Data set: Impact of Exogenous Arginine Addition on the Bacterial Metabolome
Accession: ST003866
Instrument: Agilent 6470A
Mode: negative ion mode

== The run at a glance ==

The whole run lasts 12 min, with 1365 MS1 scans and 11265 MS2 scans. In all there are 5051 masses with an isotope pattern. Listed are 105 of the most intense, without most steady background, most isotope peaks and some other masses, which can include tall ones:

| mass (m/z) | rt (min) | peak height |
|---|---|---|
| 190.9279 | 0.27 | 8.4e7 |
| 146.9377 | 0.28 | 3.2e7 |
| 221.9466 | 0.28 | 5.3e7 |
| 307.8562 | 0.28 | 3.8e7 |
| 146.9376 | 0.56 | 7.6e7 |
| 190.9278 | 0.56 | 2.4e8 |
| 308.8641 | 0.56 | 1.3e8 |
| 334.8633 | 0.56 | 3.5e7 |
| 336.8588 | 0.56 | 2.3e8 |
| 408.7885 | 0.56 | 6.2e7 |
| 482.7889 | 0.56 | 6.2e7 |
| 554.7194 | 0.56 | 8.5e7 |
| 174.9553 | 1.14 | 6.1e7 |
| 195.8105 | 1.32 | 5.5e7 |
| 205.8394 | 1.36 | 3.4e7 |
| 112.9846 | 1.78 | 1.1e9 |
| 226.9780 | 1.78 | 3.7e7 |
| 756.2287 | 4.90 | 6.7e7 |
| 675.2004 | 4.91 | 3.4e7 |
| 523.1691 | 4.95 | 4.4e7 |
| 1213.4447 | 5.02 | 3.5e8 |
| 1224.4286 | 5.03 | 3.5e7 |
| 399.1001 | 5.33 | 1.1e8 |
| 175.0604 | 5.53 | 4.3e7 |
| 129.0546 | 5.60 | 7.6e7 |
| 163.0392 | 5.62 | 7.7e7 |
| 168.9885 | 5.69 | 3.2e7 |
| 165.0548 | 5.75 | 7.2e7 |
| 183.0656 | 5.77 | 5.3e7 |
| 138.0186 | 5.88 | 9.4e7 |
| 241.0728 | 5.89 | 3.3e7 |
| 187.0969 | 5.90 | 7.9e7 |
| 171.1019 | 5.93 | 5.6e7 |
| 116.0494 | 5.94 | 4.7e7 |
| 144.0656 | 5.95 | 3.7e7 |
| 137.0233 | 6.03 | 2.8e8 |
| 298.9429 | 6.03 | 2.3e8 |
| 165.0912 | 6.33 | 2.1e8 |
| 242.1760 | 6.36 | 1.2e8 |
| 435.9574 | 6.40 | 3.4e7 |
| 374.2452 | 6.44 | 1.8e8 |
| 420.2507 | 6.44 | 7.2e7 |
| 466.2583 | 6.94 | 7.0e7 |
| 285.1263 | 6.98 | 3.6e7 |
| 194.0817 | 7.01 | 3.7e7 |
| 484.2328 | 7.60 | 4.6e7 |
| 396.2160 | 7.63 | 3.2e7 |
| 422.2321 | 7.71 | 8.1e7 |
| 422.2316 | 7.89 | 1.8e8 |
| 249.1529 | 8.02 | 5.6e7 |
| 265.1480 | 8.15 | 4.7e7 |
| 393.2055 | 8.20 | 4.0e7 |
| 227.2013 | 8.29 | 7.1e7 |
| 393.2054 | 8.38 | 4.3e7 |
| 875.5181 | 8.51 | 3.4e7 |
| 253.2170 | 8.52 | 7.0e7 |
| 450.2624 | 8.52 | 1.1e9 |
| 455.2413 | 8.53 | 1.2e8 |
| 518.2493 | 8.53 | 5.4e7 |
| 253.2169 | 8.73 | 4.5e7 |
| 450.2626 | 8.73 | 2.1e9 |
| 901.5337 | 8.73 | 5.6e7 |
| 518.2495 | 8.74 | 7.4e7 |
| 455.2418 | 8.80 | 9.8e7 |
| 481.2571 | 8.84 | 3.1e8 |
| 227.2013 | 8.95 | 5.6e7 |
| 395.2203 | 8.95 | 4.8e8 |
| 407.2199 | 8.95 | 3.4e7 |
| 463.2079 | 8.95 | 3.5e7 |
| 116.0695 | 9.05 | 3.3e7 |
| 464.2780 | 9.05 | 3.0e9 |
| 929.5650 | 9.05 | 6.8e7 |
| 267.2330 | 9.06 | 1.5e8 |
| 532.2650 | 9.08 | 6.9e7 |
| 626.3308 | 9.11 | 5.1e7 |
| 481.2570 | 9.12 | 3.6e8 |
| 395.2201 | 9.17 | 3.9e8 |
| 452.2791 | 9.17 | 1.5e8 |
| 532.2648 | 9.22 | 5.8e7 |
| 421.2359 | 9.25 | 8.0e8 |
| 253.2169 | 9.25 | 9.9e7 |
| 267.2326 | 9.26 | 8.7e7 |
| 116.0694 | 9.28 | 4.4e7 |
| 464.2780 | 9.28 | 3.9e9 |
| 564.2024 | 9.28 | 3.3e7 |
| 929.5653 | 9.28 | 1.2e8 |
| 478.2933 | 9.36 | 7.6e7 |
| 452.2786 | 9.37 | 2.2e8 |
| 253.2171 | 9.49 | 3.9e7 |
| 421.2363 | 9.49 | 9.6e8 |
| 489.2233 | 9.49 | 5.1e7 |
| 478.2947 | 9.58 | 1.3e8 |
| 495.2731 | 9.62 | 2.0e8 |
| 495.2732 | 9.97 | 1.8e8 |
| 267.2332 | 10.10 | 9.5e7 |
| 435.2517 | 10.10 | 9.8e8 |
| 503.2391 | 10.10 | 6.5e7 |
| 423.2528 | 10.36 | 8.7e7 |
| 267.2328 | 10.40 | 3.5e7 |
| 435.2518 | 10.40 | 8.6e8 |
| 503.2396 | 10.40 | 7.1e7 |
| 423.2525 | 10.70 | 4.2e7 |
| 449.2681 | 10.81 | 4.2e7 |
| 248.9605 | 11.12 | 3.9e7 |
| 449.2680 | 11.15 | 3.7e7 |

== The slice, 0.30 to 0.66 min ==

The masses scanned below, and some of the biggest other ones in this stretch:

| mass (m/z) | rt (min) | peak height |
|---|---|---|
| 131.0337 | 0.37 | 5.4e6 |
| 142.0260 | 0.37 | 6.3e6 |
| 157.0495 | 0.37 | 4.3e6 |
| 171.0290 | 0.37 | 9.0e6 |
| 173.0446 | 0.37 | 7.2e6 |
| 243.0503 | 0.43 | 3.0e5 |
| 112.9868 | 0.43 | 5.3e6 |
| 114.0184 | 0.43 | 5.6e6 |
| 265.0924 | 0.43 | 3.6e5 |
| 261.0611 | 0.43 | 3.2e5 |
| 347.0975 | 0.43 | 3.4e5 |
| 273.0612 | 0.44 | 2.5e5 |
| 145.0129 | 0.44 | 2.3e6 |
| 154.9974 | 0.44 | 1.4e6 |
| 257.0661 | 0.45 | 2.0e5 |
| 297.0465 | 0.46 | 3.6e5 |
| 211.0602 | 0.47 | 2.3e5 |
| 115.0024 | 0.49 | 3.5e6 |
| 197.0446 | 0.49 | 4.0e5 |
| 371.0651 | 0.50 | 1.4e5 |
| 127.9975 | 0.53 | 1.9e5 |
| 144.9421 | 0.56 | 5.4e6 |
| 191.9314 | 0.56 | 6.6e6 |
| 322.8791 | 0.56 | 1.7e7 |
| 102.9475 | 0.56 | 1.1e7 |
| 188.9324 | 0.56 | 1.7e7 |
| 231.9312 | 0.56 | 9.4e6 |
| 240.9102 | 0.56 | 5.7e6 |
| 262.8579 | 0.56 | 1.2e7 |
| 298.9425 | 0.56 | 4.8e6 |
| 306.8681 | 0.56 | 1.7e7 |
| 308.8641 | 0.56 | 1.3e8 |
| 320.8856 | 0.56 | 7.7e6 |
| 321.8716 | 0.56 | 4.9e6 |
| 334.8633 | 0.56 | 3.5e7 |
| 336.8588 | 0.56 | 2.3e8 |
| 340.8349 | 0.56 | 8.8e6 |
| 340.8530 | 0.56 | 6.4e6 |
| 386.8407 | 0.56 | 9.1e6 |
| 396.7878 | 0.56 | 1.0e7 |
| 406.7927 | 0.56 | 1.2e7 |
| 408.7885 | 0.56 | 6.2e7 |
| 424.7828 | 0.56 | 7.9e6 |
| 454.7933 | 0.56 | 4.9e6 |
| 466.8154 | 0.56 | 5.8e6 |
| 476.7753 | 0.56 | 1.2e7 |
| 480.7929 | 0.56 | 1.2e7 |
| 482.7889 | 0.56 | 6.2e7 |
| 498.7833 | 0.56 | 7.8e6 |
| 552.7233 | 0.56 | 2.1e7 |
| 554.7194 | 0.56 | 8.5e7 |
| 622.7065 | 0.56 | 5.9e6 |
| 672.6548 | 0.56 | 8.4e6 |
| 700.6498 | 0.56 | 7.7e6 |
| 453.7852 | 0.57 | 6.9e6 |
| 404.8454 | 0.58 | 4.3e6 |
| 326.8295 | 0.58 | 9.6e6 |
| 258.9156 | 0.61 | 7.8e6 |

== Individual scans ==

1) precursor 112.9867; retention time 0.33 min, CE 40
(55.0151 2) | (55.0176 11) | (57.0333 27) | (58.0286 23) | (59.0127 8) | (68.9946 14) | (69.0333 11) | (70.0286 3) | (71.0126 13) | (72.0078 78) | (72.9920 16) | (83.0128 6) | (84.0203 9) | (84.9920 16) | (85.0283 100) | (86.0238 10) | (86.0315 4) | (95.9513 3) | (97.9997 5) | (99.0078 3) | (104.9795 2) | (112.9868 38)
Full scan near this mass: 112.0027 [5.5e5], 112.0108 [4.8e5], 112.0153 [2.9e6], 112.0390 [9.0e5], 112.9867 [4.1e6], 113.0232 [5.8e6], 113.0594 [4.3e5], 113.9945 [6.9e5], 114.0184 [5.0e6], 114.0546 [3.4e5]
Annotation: Formula: undetermined. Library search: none. The spectrum may be mixed.

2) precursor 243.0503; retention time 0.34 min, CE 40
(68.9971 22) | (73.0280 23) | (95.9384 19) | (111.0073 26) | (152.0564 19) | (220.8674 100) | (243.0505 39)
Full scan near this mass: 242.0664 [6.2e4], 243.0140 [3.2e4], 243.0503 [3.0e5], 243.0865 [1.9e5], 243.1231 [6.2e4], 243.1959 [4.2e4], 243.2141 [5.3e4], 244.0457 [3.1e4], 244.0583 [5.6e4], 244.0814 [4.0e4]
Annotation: Composition C10H11O7-; not identified further. A better scan would help confirm this. The spectrum may be mixed.

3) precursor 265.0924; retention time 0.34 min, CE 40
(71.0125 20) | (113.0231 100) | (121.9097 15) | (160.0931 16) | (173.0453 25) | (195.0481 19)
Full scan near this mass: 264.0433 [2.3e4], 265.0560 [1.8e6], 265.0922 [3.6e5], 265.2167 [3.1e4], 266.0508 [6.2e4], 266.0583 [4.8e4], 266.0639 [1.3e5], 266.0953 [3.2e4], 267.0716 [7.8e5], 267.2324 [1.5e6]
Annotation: Ion formula probably C10H17O8-. The spectrum may be mixed.
Peak formulas, by exact mass: m/z 71.0125 C3H3O2- | m/z 113.0231 C5H5O3- | m/z 173.0453 C7H9O5- loss of C3H8O3

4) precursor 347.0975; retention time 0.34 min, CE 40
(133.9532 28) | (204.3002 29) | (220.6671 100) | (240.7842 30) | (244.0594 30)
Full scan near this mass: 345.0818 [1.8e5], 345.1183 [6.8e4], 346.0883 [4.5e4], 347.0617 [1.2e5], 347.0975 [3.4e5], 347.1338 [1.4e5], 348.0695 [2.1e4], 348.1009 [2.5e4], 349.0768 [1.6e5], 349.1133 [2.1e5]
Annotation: Ion formula probably C14H19O10-. A better scan would help confirm this. Much of the strong signal is not assigned to this ion.

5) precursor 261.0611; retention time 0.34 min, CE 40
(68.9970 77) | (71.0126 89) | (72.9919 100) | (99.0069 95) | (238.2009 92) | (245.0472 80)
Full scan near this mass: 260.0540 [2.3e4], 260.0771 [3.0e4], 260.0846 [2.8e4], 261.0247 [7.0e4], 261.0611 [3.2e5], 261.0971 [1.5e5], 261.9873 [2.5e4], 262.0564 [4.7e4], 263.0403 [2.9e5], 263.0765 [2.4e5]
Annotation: Composition C10H13O8-; not identified further. Another ion of the same compound would help confirm this. Much of the strong signal is not assigned to this ion.

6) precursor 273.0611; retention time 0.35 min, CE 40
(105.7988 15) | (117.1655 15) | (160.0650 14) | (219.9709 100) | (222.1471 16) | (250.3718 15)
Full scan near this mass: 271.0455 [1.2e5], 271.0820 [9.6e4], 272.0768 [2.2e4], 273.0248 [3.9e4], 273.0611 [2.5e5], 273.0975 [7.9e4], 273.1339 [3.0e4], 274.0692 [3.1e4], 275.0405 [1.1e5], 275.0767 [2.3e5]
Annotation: Ion formula probably C11H13O8-. Another ion of the same compound would help confirm this. Much of the strong signal is not assigned to this ion.

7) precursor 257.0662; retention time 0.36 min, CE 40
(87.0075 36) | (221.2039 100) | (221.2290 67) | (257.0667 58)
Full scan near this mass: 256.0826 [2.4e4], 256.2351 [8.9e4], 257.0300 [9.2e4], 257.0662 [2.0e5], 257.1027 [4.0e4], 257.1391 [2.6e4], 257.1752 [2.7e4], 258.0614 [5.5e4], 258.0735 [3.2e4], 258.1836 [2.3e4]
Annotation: Ion formula probably C11H13O7-. Another ion of the same compound would help confirm this. The spectrum may be mixed.

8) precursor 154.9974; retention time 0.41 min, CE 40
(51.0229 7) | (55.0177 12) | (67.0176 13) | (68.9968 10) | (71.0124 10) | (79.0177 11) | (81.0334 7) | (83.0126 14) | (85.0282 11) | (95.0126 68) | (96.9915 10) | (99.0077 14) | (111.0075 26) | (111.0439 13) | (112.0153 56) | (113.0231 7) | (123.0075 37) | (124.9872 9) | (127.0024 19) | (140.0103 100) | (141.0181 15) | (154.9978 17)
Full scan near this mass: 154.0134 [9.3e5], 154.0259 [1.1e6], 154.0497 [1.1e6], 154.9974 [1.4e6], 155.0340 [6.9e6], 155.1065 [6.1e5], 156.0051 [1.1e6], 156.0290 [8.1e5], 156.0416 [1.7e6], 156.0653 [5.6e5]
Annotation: Likely formula C6H4O5 ([M-H]-, ion C6H3O5-). The spectrum may be mixed.

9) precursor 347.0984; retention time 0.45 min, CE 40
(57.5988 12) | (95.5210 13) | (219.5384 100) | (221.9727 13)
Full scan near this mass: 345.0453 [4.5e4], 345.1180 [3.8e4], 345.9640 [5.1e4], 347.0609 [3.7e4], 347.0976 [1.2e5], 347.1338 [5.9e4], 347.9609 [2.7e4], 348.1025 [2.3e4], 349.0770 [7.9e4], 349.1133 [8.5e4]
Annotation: Ion formula probably C14H19O10-. A better scan would help confirm this. Much of the strong signal is not assigned to this ion.

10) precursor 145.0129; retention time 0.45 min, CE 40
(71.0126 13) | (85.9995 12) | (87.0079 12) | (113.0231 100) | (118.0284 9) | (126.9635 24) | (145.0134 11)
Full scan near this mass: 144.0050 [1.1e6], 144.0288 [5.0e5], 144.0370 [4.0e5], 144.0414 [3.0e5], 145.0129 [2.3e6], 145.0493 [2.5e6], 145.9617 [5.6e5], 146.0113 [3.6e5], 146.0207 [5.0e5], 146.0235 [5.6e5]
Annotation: Ion formula probably C5H5O5-. The spectrum may be mixed.

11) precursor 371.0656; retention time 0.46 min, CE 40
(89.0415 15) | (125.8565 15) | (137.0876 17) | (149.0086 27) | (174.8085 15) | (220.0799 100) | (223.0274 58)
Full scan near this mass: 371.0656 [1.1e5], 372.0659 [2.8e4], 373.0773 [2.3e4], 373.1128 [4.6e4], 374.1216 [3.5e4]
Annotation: Formula candidates: C13H15N4O7S-, score 0.20. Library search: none.

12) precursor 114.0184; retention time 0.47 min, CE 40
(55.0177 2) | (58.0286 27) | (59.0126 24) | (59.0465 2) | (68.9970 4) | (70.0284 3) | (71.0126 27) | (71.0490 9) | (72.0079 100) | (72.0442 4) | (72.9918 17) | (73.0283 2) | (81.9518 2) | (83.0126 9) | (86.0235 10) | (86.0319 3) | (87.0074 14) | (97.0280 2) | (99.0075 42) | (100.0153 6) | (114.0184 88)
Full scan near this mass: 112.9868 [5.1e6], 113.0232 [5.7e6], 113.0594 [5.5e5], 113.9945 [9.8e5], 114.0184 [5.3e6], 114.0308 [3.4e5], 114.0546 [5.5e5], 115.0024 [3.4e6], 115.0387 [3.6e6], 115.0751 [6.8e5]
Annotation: Precursor loses HCN to 87.0074, C2H2O to 72.0079, HNCO to 71.0126. Formula: undetermined. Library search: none.

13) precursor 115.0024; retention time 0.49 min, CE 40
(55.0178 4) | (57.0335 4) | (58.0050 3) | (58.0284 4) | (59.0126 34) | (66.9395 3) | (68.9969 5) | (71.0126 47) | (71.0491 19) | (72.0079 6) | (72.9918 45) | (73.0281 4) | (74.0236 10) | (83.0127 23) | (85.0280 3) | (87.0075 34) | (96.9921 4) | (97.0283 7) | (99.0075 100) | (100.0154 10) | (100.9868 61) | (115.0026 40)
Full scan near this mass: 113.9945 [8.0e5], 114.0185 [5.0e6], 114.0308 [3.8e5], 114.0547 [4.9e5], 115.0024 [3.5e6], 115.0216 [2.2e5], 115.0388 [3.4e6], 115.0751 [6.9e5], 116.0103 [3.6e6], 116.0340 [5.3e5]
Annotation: Ion formula probably C4H3O4-. The spectrum may be mixed.
Peak formulas, by exact mass: m/z 59.0126 C2H3O2- loss of C2O2 | m/z 68.9969 C3HO2- loss of CH2O2 | m/z 71.0126 C3H3O2- loss of CO2 | m/z 72.9918 C2HO3- loss of C2H2O | m/z 87.0075 C3H3O3- loss of CO | m/z 100.9868 C3HO4- loss of CH2 | m/z 115.0026 C4H3O4- (precursor)

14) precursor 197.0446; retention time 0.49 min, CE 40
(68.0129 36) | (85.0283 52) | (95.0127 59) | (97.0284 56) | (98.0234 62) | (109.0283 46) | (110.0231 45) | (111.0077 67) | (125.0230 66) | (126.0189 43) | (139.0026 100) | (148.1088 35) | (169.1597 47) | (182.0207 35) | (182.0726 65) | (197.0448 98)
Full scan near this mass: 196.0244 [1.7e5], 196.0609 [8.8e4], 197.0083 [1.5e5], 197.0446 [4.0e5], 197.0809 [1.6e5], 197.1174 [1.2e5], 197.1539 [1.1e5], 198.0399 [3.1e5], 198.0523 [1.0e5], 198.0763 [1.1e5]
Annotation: Ion formula probably C9H9O5-. A better scan would help confirm this. The spectrum may be mixed.
Peak formulas, by exact mass: m/z 85.0283 C4H5O2- | m/z 95.0127 C5H3O2- | m/z 97.0284 C5H5O2- | m/z 109.0283 C6H5O2- loss of C3H4O3 | m/z 111.0077 C5H3O3- loss of C4H6O2 | m/z 125.0230 C6H5O3- loss of C3H4O2 | m/z 197.0448 C9H9O5- (precursor)

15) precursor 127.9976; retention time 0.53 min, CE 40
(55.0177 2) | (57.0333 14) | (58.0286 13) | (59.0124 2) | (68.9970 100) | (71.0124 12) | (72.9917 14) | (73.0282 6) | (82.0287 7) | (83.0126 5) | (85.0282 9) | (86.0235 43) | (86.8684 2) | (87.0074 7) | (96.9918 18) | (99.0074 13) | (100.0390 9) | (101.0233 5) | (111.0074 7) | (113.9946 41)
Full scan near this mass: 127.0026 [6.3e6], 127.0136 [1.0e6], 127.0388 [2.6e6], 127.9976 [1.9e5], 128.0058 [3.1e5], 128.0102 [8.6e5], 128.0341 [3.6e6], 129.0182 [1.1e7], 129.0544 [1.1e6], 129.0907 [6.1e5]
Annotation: Formula: undetermined. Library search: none. The spectrum may be mixed.

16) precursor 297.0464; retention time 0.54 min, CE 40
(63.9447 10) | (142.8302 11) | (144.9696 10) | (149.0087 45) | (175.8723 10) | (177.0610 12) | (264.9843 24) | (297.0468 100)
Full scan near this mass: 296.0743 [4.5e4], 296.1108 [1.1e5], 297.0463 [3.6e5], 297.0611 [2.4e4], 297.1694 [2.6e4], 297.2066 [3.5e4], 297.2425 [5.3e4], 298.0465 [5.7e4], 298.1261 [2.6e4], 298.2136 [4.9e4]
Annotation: Likely inorganic or metal-containing ion.

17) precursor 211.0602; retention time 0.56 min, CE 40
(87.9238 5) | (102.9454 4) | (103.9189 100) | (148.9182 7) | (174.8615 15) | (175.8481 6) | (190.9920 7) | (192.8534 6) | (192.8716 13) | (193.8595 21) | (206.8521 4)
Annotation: Ion formula probably C10H11O5-. Another ion of the same compound would help confirm this. Much of the strong signal is not assigned to this ion.

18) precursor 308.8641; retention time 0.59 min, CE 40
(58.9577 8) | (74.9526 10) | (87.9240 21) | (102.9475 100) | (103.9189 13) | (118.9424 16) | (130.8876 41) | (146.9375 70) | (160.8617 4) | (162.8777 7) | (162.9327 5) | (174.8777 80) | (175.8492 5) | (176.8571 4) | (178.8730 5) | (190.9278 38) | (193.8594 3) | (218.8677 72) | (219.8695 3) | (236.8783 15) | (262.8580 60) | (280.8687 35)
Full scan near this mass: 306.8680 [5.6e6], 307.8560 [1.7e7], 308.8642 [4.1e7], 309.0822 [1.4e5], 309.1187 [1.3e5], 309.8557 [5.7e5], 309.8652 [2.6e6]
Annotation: Likely inorganic or metal-containing ion.

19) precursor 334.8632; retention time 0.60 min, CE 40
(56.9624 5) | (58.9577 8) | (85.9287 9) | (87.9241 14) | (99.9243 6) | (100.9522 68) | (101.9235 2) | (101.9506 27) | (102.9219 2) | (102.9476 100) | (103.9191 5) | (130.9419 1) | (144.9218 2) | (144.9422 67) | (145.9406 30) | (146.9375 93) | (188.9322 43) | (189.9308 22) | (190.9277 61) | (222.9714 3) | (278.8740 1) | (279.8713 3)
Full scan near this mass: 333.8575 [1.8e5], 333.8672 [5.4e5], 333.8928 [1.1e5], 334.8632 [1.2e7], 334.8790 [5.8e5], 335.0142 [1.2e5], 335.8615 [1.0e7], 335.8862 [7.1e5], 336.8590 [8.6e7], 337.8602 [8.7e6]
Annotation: Likely inorganic or metal-containing ion.

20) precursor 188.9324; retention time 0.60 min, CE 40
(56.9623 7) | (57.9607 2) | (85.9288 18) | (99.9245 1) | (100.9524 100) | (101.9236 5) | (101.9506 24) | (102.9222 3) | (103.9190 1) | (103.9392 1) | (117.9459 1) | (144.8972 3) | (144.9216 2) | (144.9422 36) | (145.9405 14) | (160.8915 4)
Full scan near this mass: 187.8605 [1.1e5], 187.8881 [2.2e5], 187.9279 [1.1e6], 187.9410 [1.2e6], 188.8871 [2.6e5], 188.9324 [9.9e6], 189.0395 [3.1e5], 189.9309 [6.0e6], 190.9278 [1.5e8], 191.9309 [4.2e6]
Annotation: Likely inorganic or metal-containing ion.

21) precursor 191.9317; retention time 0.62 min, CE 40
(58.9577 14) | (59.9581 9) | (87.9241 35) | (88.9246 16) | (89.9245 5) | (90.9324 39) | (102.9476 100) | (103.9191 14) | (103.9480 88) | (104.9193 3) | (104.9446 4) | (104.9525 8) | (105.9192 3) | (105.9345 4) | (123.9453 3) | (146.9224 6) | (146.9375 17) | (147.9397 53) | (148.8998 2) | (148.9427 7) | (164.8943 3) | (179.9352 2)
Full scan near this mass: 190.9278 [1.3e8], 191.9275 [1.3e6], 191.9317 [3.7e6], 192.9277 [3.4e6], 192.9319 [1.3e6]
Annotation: Likely inorganic or metal-containing ion.

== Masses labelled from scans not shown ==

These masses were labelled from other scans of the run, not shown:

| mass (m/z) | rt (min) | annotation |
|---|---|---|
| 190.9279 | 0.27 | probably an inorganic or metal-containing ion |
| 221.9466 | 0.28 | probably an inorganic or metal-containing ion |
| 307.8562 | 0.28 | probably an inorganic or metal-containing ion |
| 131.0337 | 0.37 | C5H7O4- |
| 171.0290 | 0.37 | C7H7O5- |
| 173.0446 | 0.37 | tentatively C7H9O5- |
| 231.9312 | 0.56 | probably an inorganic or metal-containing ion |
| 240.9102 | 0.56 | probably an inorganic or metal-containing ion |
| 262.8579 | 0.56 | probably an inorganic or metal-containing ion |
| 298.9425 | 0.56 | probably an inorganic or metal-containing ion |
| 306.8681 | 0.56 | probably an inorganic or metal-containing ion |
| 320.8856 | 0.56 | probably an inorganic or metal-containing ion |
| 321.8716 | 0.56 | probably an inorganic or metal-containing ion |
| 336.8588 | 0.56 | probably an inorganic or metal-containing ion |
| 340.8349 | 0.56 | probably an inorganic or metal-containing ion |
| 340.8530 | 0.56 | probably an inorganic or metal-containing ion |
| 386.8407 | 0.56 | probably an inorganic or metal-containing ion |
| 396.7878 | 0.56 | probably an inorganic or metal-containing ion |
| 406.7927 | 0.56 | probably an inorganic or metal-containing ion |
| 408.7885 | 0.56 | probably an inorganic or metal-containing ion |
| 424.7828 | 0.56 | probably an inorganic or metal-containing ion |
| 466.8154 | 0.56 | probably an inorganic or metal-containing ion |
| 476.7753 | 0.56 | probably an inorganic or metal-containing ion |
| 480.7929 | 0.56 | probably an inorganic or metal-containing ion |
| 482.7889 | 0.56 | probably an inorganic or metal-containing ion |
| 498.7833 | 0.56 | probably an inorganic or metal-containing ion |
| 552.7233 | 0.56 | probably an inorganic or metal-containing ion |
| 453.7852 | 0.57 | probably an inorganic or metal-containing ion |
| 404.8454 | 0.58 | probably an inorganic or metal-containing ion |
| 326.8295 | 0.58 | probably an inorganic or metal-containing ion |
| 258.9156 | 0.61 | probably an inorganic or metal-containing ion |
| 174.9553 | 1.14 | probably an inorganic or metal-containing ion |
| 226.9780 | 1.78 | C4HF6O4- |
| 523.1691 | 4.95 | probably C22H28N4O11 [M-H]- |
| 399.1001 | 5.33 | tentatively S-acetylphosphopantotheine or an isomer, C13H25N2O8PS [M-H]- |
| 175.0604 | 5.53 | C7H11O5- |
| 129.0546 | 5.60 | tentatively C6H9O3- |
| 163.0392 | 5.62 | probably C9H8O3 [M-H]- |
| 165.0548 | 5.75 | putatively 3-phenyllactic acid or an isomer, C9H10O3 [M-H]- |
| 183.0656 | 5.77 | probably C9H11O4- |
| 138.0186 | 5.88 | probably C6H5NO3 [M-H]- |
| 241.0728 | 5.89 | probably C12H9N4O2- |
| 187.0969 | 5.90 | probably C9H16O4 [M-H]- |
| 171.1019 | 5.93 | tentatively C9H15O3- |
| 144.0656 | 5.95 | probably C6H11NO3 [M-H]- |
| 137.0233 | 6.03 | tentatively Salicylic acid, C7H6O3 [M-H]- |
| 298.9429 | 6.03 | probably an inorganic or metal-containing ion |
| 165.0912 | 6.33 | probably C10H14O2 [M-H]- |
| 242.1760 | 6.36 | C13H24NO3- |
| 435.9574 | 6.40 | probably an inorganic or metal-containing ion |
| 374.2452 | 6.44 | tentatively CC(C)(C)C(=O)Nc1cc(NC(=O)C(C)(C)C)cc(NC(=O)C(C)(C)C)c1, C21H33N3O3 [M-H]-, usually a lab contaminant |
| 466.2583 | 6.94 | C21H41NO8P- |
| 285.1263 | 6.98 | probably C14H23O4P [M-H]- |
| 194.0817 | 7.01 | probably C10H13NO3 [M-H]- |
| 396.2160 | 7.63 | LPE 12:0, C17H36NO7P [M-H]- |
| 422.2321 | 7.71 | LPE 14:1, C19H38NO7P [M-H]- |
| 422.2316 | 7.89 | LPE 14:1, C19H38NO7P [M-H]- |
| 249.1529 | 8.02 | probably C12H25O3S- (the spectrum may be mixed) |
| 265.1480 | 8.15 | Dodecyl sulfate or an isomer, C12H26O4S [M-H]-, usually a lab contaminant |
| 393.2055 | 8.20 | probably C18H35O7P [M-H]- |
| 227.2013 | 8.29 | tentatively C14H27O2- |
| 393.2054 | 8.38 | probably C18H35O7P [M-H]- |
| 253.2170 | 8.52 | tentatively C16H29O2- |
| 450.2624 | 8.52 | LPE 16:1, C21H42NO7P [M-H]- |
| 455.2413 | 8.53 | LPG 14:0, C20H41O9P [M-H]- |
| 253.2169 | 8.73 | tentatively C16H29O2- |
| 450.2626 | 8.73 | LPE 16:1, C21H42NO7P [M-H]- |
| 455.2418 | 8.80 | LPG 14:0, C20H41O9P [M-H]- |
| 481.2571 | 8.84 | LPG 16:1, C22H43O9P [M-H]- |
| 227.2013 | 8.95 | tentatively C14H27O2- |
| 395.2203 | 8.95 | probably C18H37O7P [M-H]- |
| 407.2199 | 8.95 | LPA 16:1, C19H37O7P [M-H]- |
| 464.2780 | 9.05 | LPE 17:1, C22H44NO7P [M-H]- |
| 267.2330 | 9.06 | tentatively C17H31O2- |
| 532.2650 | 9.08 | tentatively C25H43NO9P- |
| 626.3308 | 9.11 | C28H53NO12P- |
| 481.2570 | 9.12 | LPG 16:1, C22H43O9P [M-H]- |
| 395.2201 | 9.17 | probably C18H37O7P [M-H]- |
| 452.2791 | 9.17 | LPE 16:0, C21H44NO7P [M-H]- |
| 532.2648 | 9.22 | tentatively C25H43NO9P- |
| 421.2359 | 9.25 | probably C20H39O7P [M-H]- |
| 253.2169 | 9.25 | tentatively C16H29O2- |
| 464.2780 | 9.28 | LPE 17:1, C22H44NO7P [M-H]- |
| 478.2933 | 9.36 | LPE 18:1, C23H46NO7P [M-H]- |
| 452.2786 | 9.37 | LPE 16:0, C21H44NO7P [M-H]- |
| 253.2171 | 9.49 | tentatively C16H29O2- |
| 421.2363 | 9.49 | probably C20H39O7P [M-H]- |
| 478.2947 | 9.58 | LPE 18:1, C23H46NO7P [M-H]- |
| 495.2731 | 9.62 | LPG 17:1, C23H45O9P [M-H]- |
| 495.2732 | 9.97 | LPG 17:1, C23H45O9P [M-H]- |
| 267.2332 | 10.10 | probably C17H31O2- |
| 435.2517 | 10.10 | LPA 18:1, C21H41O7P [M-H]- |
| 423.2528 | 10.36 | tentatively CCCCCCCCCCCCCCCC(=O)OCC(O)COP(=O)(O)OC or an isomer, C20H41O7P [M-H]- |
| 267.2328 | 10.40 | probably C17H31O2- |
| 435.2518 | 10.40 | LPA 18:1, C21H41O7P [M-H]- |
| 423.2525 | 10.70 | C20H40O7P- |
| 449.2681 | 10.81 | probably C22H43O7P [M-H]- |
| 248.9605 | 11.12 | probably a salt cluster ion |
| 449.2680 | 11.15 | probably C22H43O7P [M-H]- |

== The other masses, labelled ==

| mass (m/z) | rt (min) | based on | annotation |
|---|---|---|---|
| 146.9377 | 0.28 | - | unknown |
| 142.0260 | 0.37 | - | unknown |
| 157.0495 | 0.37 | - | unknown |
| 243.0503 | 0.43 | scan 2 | probably C10H11O7- (the spectrum may be mixed) |
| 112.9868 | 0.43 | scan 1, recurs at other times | unknown (perhaps background, or a peak's tail) |
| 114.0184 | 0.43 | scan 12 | unknown |
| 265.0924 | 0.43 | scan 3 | tentatively C10H17O8- (the spectrum may be mixed) |
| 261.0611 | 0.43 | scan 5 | probably C10H13O8- (the spectrum may be mixed) |
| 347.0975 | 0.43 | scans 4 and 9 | tentatively C14H19O10- (the spectrum may be mixed) |
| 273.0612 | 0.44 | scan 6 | tentatively C11H13O8- (the spectrum may be mixed) |
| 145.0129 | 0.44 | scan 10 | tentatively C5H5O5- (the spectrum may be mixed) |
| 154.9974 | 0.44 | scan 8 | probably C6H4O5 [M-H]- (the spectrum may be mixed) |
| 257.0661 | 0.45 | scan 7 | tentatively C11H13O7- (the spectrum may be mixed) |
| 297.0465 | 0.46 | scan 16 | probably an inorganic or metal-containing ion |
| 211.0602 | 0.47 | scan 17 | tentatively C10H11O5- (the spectrum may be mixed) |
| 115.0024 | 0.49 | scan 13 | tentatively C4H3O4- (the spectrum may be mixed) |
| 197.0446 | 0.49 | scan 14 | tentatively C9H9O5- (the spectrum may be mixed) |
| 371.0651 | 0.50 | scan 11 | unknown |
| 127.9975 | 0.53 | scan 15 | unknown |
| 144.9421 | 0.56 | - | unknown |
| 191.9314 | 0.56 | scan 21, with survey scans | probably an isotope peak of 188.9324 |
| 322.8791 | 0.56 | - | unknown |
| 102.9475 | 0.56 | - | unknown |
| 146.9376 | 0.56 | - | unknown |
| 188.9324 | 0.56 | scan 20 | probably an inorganic or metal-containing ion |
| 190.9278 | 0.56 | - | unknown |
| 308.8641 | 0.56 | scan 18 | probably an inorganic or metal-containing ion |
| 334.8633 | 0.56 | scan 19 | probably an inorganic or metal-containing ion |
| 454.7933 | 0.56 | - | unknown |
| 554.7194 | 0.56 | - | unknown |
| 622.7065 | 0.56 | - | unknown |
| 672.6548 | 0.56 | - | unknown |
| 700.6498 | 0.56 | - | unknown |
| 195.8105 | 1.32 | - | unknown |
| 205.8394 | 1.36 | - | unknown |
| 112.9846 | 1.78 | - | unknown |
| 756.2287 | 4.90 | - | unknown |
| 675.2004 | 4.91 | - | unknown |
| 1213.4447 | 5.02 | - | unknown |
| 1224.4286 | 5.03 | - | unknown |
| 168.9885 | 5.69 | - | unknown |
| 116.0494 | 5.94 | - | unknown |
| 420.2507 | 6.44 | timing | probably [M+HCOO]- of the molecule that gives 374.2452 (C21H33N3O3), usually a lab contaminant |
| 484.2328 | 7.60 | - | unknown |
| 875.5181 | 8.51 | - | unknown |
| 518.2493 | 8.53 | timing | probably [M-H+HCOONa]- of the molecule that gives 450.2624 (LPE 16:1) |
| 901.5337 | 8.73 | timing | probably [2M-H]- of the molecule that gives 450.2626 (LPE 16:1) |
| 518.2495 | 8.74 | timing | probably [M-H+HCOONa]- of the molecule that gives 450.2626 (LPE 16:1) |
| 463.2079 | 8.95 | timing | probably [M-H+HCOONa]- of the molecule that gives 395.2203 (C18H37O7P) |
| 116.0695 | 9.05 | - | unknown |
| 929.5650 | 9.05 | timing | probably [2M-H]- of the molecule that gives 464.2780 (LPE 17:1) |
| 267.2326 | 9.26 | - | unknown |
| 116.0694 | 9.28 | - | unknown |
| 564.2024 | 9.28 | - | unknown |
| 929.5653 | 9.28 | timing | probably [2M-H]- of the molecule that gives 464.2780 (LPE 17:1) |
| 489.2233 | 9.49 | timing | probably [M-H+HCOONa]- of the molecule that gives 421.2363 (C20H39O7P) |
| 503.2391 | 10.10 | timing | probably [M-H+HCOONa]- of the molecule that gives 435.2517 (LPA 18:1) |
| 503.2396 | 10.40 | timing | probably [M-H+HCOONa]- of the molecule that gives 435.2518 (LPA 18:1) |

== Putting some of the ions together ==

- At 6.44 min, 2 masses probably come from one molecule, tentatively CC(C)(C)C(=O)Nc1cc(NC(=O)C(C)(C)C)cc(NC(=O)C(C)(C)C)c1 (C21H33N3O3), usually a lab contaminant: 374.2452 [M-H]- and 420.2507 [M+HCOO]-.
- At 8.52 min, 2 masses probably come from one molecule, LPE 16:1 (C21H42NO7P): 450.2624 [M-H]- and 518.2493 [M-H+HCOONa]-.
- At 8.73 min, 3 masses probably come from one molecule, LPE 16:1 (C21H42NO7P): 450.2626 [M-H]-, 518.2495 [M-H+HCOONa]- and 901.5337 [2M-H]-.
- At 8.95 min, 2 masses probably come from one molecule, C18H37O7P: 395.2203 [M-H]- and 463.2079 [M-H+HCOONa]-.
- At 9.05 min, 2 masses probably come from one molecule, LPE 17:1 (C22H44NO7P): 464.2780 [M-H]- and 929.5650 [2M-H]-.
- At 9.28 min, 2 masses probably come from one molecule, LPE 17:1 (C22H44NO7P): 464.2780 [M-H]- and 929.5653 [2M-H]-.
- At 9.49 min, 2 masses probably come from one molecule, C20H39O7P: 421.2363 [M-H]- and 489.2233 [M-H+HCOONa]-.
- At 10.10 min, 2 masses probably come from one molecule, LPA 18:1 (C21H41O7P): 435.2517 [M-H]- and 503.2391 [M-H+HCOONa]-.
- At 10.40 min, 2 masses probably come from one molecule, LPA 18:1 (C21H41O7P): 435.2518 [M-H]- and 503.2396 [M-H+HCOONa]-.